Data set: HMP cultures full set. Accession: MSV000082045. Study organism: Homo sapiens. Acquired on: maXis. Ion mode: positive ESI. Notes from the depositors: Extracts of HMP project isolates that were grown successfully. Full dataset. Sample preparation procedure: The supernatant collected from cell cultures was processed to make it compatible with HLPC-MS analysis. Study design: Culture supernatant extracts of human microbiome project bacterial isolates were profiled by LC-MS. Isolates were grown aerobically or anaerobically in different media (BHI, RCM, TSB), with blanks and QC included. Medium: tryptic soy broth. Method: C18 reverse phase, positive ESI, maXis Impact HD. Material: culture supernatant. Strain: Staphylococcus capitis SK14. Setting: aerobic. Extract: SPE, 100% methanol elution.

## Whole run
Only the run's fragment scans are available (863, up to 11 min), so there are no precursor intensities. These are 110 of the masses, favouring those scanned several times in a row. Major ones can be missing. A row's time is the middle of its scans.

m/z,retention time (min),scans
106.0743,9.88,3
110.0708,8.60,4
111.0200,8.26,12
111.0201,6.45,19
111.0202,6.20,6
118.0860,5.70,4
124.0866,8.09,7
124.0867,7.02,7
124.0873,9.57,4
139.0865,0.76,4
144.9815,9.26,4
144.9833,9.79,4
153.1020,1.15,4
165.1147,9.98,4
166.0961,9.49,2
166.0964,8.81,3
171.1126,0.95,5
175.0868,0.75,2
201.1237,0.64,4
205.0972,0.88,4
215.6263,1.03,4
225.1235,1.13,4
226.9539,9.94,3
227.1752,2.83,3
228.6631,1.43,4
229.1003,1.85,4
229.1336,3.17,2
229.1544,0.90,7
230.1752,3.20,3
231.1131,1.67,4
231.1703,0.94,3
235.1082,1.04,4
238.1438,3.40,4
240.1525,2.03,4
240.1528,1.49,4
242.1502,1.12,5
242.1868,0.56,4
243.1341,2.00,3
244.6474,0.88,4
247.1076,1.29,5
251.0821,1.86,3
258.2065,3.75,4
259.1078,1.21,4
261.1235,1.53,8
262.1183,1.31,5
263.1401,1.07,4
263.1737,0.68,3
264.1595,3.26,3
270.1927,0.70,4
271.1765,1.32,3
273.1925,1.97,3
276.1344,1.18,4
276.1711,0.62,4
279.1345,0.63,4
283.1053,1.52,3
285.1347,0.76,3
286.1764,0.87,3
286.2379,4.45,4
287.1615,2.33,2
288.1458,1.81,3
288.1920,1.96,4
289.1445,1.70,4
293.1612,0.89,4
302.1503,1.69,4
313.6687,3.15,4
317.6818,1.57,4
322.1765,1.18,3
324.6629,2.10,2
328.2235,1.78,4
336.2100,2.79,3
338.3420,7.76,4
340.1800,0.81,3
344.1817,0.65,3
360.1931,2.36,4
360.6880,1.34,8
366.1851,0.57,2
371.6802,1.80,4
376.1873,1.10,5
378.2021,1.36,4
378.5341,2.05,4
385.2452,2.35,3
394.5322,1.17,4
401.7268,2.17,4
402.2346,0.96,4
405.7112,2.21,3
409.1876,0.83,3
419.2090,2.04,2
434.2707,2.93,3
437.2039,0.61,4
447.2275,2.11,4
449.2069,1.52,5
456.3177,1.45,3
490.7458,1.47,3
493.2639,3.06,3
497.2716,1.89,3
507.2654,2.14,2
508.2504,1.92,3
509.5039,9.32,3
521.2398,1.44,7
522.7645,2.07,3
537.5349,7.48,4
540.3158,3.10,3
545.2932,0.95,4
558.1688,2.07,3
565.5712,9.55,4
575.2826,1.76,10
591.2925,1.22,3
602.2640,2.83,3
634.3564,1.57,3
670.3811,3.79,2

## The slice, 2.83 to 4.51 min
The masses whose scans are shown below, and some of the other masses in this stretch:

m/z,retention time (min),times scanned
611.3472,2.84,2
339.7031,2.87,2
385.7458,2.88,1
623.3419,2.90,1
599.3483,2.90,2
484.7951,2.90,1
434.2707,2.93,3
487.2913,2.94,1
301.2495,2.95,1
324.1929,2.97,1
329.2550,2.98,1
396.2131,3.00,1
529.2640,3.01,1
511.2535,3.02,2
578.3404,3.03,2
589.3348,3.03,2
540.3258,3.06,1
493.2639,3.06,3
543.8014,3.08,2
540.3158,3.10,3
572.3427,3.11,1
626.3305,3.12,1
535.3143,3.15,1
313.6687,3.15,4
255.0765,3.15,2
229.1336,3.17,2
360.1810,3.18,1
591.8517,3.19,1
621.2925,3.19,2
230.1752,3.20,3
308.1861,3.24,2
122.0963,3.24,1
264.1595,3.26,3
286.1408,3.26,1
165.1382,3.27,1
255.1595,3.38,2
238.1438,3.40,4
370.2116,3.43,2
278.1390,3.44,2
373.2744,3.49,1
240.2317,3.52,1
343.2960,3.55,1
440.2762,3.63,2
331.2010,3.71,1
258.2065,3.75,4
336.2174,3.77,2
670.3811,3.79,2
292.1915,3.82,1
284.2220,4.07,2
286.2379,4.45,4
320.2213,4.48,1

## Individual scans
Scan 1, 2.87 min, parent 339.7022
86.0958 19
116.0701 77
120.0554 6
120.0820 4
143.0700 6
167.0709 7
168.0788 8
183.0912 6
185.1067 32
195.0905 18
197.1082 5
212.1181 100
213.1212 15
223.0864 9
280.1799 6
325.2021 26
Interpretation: Fragments with one fitting formula: 120.0554 C6H6N3+, 116.0701 C5H10NO2+, 86.0958 C5H12N+. No confident formula. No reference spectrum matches.

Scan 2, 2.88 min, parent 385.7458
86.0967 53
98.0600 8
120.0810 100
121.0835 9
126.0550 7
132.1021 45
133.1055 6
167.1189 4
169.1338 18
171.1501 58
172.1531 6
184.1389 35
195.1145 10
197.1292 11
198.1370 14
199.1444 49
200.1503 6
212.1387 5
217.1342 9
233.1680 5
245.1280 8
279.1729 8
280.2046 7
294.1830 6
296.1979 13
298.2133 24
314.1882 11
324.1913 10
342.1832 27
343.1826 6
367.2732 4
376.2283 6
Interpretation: Fragments with one fitting formula: 132.1021 C6H14NO2+, 126.0550 C6H8NO2+, 98.0600 C5H8NO+, 86.0967 C5H12N+. No confident formula. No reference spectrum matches.

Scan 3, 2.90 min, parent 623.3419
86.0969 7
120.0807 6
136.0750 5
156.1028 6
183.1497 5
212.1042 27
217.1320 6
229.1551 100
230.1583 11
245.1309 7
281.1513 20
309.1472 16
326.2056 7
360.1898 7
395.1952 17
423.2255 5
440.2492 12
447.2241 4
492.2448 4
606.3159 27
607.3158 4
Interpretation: Ion C29H47N6O9+, likely [M+H]+ of C29H46N6O9; structure open.

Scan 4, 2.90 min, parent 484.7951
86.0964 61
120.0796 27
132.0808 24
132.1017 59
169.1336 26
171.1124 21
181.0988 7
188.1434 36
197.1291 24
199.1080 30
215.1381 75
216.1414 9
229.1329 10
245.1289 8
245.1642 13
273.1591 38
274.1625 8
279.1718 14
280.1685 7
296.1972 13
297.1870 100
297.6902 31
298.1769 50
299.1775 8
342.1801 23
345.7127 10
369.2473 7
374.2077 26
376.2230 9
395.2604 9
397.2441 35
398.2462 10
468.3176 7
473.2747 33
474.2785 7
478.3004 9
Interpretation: Fragments with one fitting formula: 171.1124 C8H15N2O2+, 169.1336 C9H17N2O+, 132.1017 C6H14NO2+, 132.0808 C9H10N+, 86.0964 C5H12N+. No confident formula. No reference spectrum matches.

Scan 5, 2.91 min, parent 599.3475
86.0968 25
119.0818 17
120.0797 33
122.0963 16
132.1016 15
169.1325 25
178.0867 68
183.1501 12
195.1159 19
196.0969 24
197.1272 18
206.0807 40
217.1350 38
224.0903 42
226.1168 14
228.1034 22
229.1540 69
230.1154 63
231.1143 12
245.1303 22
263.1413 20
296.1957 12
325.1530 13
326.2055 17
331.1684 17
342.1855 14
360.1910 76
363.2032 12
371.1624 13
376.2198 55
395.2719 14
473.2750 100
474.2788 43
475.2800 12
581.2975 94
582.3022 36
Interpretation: Fragments with one fitting formula: 132.1016 C6H14NO2+, 122.0963 C8H12N+, 86.0968 C5H12N+. No confident formula. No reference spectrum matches.

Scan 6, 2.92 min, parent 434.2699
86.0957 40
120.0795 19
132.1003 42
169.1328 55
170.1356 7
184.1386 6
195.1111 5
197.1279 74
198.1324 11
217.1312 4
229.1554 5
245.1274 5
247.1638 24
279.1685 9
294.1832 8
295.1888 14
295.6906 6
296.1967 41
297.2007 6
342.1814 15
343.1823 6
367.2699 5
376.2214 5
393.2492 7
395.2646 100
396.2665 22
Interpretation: Fragments with one fitting formula: 169.1328 C9H17N2O+, 86.0957 C5H12N+. No confident formula. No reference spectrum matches.

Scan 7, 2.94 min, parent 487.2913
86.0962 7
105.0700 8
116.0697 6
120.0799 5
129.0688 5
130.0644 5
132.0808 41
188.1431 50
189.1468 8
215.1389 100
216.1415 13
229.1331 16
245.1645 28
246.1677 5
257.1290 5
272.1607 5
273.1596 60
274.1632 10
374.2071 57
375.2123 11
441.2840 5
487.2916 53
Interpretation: Ion C26H39N4O5+, likely [M+H]+ of C26H38N4O5; structure open. Estimated probability 0.77.
Peak assignments:
- 487.2916 = precursor
- 441.2840 = C25H37N4O3+ (loss of CH2O2)
- 374.2071 = C20H28N3O4+ (loss of C6H11NO)
- 273.1596 = C16H21N2O2+
- 245.1645 = C15H21N2O+
- 229.1331 = C14H17N2O+
- 215.1389 = C10H19N2O3+
- 188.1431 = C13H18N+
- 132.0808 = C9H10N+
- 130.0644 = C9H8N+
- 129.0688 = C10H9+
- 116.0697 = C5H10NO2+
- 105.0700 = C8H9+
- 86.0962 = C5H12N+

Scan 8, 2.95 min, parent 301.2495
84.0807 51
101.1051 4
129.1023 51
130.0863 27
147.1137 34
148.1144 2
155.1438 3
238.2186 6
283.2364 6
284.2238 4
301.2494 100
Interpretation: Tentatively Lys-C10:0, CCCCCCCCCC(=O)NC(CCCCN)C(=O)O (C16H32N2O3, [M+H]+). Estimated probability 0.64. Class: Carboxylic acids and derivatives.
Peak assignments:
- 301.2494 = precursor
- 283.2364 = C16H31N2O2+ (loss of H2O)
- 130.0863 = C6H12NO2+ (loss of C10H21NO)
- 129.1023 = C6H13N2O+ (loss of C10H20O2)
- 84.0807 = C5H10N+
Possible structures for C16H32N2O3 [M+H]+ (probability):
- Lys-C10:0, CCCCCCCCCC(=O)NC(CCCCN)C(=O)O: 0.64
- none of these: 0.36

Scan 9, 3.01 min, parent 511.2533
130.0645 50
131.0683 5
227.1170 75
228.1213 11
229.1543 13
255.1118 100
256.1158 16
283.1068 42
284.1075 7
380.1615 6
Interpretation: Ion C27H35N4O6+, likely [M+H]+ of C27H34N4O6; structure open. Estimated probability 0.96.
Peak assignments:
- 283.1068 = C16H15N2O3+
- 255.1118 = C15H15N2O2+
- 229.1543 = C11H21N2O3+
- 227.1170 = C14H15N2O+
- 130.0645 = C9H8N+

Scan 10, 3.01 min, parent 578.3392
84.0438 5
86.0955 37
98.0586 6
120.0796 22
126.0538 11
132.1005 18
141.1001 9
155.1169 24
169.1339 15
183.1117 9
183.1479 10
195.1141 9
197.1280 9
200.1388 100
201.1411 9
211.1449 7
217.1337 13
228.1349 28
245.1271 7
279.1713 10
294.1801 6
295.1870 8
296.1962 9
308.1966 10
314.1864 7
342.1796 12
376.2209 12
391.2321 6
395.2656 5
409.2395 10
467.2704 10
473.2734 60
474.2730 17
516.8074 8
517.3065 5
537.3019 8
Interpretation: Fragments with one fitting formula: 86.0955 C5H12N+, 84.0438 C4H6NO+. No confident formula. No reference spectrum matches.

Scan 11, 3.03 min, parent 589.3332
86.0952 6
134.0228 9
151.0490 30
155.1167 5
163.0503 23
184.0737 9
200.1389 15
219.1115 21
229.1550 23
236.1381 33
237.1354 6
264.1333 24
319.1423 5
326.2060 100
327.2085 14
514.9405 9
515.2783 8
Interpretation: Ion C29H45N6O7+, likely [M+H]+ of C29H44N6O7; structure open. Estimated probability 0.92.
Peak assignments:
- 326.2060 = C16H28N3O4+
- 319.1423 = C20H19N2O2+
- 264.1333 = C13H18N3O3+
- 236.1381 = C12H18N3O2+
- 219.1115 = C12H15N2O2+
- 200.1389 = C9H18N3O2+
- 163.0503 = C8H7N2O2+
- 155.1167 = C8H15N2O+
- 151.0490 = C7H7N2O2+
- 134.0228 = C7H4NO2+
- 86.0952 = C5H12N+

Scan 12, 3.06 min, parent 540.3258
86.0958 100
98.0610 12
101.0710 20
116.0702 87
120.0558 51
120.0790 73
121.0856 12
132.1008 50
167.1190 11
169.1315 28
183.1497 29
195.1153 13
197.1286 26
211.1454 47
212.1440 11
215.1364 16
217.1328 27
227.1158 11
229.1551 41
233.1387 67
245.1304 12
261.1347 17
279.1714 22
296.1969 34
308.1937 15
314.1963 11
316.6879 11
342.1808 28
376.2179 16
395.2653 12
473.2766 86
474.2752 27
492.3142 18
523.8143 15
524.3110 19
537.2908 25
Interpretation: Fragments with one fitting formula: 121.0856 C5H13O3+, 116.0702 C5H10NO2+, 101.0710 C4H9N2O+, 86.0958 C5H12N+. No confident formula. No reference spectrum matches.

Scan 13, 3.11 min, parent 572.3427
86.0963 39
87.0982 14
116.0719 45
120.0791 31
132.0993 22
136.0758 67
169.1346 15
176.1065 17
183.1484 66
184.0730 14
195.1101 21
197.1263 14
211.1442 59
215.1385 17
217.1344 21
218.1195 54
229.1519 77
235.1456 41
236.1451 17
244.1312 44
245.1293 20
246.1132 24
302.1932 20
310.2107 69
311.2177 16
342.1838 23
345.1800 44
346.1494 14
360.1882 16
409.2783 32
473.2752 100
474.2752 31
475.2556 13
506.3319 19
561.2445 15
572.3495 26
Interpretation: Fragments with one fitting formula: 136.0758 C8H10NO+, 86.0963 C5H12N+. No confident formula. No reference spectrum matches.

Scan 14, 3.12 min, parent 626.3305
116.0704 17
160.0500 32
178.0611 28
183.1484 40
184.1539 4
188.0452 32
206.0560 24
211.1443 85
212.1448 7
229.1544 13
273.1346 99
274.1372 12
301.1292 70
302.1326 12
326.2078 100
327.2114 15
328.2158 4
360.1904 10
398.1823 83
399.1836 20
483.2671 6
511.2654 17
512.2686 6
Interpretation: Ion C31H44N7O7+, likely [M+H]+ of C31H43N7O7; structure open. Estimated probability 0.96.
Peak assignments:
- 511.2654 = C26H35N6O5+ (loss of C5H9NO2)
- 360.1904 = C19H26N3O4+
- 301.1292 = C15H17N4O3+
- 273.1346 = C14H17N4O2+
- 229.1544 = C11H21N2O3+
- 211.1443 = C11H19N2O2+
- 206.0560 = C9H8N3O3+
- 188.0452 = C9H6N3O2+
- 183.1484 = C10H19N2O+
- 178.0611 = C8H8N3O2+
- 160.0500 = C8H6N3O+
- 116.0704 = C5H10NO2+

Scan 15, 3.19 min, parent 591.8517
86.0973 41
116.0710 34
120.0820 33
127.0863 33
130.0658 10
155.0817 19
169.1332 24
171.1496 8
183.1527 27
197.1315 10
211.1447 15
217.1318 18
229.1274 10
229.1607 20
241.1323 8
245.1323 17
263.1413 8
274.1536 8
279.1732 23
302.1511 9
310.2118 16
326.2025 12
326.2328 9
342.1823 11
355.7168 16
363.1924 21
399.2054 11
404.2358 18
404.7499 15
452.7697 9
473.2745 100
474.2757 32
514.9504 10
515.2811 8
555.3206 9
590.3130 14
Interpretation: Fragments with one fitting formula: 169.1332 C9H17N2O+, 127.0863 C6H11N2O+. No confident formula. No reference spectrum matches.

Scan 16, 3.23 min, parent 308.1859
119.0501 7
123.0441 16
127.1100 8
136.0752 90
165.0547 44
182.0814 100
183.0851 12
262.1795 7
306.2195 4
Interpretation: Level 2: Tyr-C8:0 | C17H25NO4 | [M+H]+ | c1cc(CC(NC(=O)CCCCCCC)C(=O)O)ccc1O.
Peak assignments:
- 262.1795 = C16H24NO2+ (loss of CH2O2)
- 182.0814 = C9H12NO3+ (piece *NC(Cc1ccc(O)cc1)C(=O)O)
- 165.0547 = C9H9O3+ (piece *C(Cc1ccc(O)cc1)C(=O)O)
- 136.0752 = C8H10NO+ tyrosine immonium
- 123.0441 = C7H7O2+ (loss of C10H19NO2)

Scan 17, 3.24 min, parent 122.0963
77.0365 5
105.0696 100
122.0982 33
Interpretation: The ion is C8H12N+. Estimated probability 1.00.
Peak assignments:
- 105.0696 = C8H9+ (loss of NH3)

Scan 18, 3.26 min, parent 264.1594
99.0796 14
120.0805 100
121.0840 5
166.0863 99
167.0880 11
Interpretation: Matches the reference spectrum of Phe-C6:0. Formula C15H21NO3, ion [M+H]+, structure CCCCCC(=O)NC(Cc1ccccc1)C(=O)O.
Peak assignments:
- 166.0863 = C9H12NO2+ (piece *NC(Cc1ccccc1)C(=O)O)
- 99.0796 = C6H11O+ (piece *C(=O)CCCCC)

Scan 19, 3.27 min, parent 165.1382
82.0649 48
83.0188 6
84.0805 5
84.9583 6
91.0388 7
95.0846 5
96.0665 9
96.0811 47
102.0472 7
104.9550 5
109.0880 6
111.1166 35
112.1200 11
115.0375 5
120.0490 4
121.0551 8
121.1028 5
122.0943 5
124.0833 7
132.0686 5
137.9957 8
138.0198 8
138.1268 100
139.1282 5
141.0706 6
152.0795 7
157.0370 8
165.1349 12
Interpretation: Ion C10H17N2+, likely [M+H]+ of C10H16N2; structure open. Estimated probability 0.93.
Peak assignments:
- 138.1268 = C9H16N+ (loss of HCN)
- 111.1166 = C8H15+ (loss of C2H2N2)
- 96.0811 = C6H10N+ (loss of C4H7N)
- 95.0846 = C7H11+ (loss of C3H6N2)
- 84.0805 = C5H10N+ (loss of C5H7N)
- 82.0649 = C5H8N+ (loss of C5H9N)

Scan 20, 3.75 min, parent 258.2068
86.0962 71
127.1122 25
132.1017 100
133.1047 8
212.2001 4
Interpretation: Ion C14H28NO3+, likely [M+H]+ of C14H27NO3; structure open. Estimated probability 1.00. Class: Carboxylic acids and derivatives.
Peak assignments:
- 212.2001 = C13H26NO+ (loss of CH2O2)
- 132.1017 = C6H14NO2+ (loss of C8H14O)
- 127.1122 = C8H15O+ (loss of C6H13NO2)
- 86.0962 = C5H12N+ (loss of C9H16O3)
Possible structures for C14H27NO3 [M+H]+ (probability):
- Leu-C8:0, CCCCCCCC(=O)NC(CC(C)C)C(=O)O: 0.14
- 3-methyl-2-(octanoylamino)pentanoic acid, CCCCCCCC(=O)NC(C(=O)O)C(C)CC (in silico): 0.06
- none of these: 0.80

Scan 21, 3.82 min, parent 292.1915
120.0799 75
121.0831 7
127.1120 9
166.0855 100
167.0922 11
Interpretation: Level 2: Phe-C8:0 | C17H25NO3 | [M+H]+ | CCCCCCCC(=O)NC(Cc1ccccc1)C(=O)O.
Peak assignments:
- 166.0855 = C9H12NO2+ (piece *NC(Cc1ccccc1)C(=O)O)
- 127.1120 = C8H15O+ (piece *C(=O)CCCCCCC)

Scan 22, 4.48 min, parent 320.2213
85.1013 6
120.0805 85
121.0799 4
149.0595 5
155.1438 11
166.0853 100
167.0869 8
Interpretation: [M+H]+, C19H29NO3, CCCCCCCCCC(=O)NC(Cc1ccccc1)C(=O)O, Phe-C10:0 [level 2].
Peak assignments:
- 166.0853 = C9H12NO2+ (piece *NC(Cc1ccccc1)C(=O)O)
- 149.0595 = C9H9O2+ (piece *C(Cc1ccccc1)C(=O)O)
- 85.1013 = C6H13+

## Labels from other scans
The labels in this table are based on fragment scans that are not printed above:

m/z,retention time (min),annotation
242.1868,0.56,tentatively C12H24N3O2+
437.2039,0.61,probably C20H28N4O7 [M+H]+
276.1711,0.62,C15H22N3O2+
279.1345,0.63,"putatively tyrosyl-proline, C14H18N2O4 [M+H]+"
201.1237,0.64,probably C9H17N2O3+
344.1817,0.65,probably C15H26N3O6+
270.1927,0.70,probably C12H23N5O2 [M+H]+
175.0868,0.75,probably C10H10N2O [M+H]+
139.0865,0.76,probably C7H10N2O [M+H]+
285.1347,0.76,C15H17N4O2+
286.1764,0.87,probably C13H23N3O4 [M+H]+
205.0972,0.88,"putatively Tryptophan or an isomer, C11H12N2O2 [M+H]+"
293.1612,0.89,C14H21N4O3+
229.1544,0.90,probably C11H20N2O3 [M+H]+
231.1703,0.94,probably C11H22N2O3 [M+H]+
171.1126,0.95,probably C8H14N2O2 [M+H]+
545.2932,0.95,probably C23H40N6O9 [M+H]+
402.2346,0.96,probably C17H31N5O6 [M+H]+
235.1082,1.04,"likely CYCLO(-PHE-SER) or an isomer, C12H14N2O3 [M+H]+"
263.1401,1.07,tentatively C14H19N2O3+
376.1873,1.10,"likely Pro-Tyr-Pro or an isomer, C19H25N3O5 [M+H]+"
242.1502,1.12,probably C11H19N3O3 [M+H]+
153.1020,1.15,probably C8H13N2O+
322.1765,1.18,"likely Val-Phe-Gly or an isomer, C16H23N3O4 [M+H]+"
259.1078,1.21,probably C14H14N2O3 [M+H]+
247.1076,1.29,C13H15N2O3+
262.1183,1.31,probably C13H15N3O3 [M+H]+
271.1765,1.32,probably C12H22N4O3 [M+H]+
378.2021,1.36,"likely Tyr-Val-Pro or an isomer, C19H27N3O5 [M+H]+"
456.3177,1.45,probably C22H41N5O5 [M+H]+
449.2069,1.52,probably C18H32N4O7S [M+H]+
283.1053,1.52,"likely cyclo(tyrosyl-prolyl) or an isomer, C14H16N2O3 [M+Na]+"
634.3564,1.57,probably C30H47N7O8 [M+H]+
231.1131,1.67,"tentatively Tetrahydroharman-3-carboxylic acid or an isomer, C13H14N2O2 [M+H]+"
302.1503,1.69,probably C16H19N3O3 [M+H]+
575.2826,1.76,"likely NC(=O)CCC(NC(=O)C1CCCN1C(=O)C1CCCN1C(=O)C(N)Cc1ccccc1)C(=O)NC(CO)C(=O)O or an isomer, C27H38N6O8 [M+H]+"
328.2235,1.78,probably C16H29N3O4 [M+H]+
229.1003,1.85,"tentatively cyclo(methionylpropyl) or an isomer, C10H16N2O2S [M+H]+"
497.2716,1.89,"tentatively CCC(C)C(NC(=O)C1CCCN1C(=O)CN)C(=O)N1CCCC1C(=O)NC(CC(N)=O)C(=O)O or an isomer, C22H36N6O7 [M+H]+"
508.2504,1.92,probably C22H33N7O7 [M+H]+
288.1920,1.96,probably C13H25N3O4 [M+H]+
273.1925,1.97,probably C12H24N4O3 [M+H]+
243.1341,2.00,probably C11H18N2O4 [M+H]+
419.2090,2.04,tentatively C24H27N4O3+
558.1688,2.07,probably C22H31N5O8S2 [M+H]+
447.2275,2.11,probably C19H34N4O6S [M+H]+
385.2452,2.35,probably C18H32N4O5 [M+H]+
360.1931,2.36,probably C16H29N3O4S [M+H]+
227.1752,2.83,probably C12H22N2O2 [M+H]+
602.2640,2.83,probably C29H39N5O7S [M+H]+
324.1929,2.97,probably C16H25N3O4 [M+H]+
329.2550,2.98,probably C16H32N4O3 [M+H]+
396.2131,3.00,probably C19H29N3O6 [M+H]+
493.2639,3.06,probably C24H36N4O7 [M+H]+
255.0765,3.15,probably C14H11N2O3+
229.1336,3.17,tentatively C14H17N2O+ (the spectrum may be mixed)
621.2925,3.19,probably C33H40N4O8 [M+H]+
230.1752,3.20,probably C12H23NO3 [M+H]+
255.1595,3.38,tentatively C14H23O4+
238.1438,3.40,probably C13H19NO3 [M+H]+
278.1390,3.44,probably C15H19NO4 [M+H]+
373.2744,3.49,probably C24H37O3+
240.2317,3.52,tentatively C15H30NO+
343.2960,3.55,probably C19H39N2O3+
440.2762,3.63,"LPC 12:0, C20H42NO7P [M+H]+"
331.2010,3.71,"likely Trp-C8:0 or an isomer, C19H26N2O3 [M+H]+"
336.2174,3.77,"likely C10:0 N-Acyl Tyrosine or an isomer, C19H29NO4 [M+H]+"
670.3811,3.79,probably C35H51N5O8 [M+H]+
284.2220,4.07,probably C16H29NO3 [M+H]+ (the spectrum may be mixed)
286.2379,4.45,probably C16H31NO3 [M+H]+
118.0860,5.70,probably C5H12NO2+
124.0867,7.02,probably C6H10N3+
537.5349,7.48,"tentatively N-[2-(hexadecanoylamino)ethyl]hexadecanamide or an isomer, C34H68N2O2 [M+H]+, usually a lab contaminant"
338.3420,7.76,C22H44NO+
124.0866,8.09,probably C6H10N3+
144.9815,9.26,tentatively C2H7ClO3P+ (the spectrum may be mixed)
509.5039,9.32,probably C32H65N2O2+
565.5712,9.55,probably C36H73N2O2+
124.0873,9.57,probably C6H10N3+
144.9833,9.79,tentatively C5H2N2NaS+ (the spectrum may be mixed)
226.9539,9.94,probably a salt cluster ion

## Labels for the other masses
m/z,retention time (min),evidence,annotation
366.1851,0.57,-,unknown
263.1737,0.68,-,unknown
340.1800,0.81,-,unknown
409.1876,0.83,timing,probably [2M+H]+ of the molecule that gives 205.0972 (putatively Tryptophan or an isomer)
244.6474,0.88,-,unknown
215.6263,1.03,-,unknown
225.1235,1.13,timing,probably [M+H-NH3]+ of the molecule that gives 242.1502 (C11H19N3O3)
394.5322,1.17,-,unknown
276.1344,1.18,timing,probably [M+NH4]+ of the molecule that gives 259.1078 (C14H14N2O3)
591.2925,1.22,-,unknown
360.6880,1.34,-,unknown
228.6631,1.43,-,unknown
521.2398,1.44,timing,probably [2M+H]+ of the molecule that gives 283.1053 (likely cyclo(tyrosyl-prolyl) or an isomer)
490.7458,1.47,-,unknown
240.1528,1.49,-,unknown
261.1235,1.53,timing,probably [M+H]+ of the molecule that gives 283.1053 (likely cyclo(tyrosyl-prolyl) or an isomer)
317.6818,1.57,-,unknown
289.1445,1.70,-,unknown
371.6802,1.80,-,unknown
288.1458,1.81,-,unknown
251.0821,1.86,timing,probably [M+Na]+ of the molecule that gives 229.1003 (tentatively cyclo(methionylpropyl) or an isomer)
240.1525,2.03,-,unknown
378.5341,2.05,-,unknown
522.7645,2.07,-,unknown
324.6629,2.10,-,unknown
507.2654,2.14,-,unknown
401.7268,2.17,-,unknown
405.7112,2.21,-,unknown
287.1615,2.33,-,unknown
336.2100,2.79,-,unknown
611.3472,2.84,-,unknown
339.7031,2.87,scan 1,unknown
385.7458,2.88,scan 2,unknown
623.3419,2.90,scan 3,probably C29H46N6O9 [M+H]+
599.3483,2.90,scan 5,unknown
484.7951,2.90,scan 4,unknown
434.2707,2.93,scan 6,unknown
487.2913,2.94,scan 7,probably C26H38N4O5 [M+H]+
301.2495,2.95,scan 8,"tentatively Lys-C10:0, C16H32N2O3 [M+H]+"
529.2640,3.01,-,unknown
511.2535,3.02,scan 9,probably C27H34N4O6 [M+H]+
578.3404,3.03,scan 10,unknown
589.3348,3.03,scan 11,probably C29H44N6O7 [M+H]+
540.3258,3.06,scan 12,unknown
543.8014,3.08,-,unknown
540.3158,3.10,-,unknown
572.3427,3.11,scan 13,unknown
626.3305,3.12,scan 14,probably C31H43N7O7 [M+H]+
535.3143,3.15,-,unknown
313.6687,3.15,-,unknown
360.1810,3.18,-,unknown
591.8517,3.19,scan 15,unknown
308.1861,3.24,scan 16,"putatively Tyr-C8:0, C17H25NO4 [M+H]+"
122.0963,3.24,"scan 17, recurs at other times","C8H12N+ (perhaps background, or a peak's tail)"
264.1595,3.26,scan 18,"putatively Phe-C6:0, C15H21NO3 [M+H]+"
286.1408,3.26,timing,probably [M+Na]+ of the molecule that gives 264.1595 (putatively Phe-C6:0)
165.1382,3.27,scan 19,probably C10H16N2 [M+H]+
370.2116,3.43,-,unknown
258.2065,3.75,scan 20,probably C14H27NO3 [M+H]+
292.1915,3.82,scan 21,"putatively Phe-C8:0, C17H25NO3 [M+H]+"
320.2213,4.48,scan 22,"putatively Phe-C10:0, C19H29NO3 [M+H]+"
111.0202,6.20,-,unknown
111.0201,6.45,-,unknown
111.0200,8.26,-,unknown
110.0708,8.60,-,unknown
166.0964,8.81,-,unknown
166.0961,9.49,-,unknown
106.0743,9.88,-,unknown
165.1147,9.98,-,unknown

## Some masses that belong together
- At 0.88 min, 2 masses probably come from one molecule, putatively Tryptophan or an isomer (C11H12N2O2): 205.0972 [M+H]+ and 409.1876 [2M+H]+.
- At 1.12 min, 2 masses probably come from one molecule, C11H19N3O3: 242.1502 [M+H]+ and 225.1235 [M+H-NH3]+.
- At 1.21 min, 2 masses probably come from one molecule, C14H14N2O3: 259.1078 [M+H]+ and 276.1344 [M+NH4]+.
- At 1.52 min, 3 masses probably come from one molecule, likely cyclo(tyrosyl-prolyl) or an isomer (C14H16N2O3): 283.1053 [M+Na]+, 261.1235 [M+H]+ and 521.2398 [2M+H]+.
- At 1.85 min, 2 masses probably come from one molecule, tentatively cyclo(methionylpropyl) or an isomer (C10H16N2O2S): 229.1003 [M+H]+ and 251.0821 [M+Na]+.
- At 3.26 min, 2 masses probably come from one molecule, putatively Phe-C6:0 (C15H21NO3): 264.1595 [M+H]+ and 286.1408 [M+Na]+.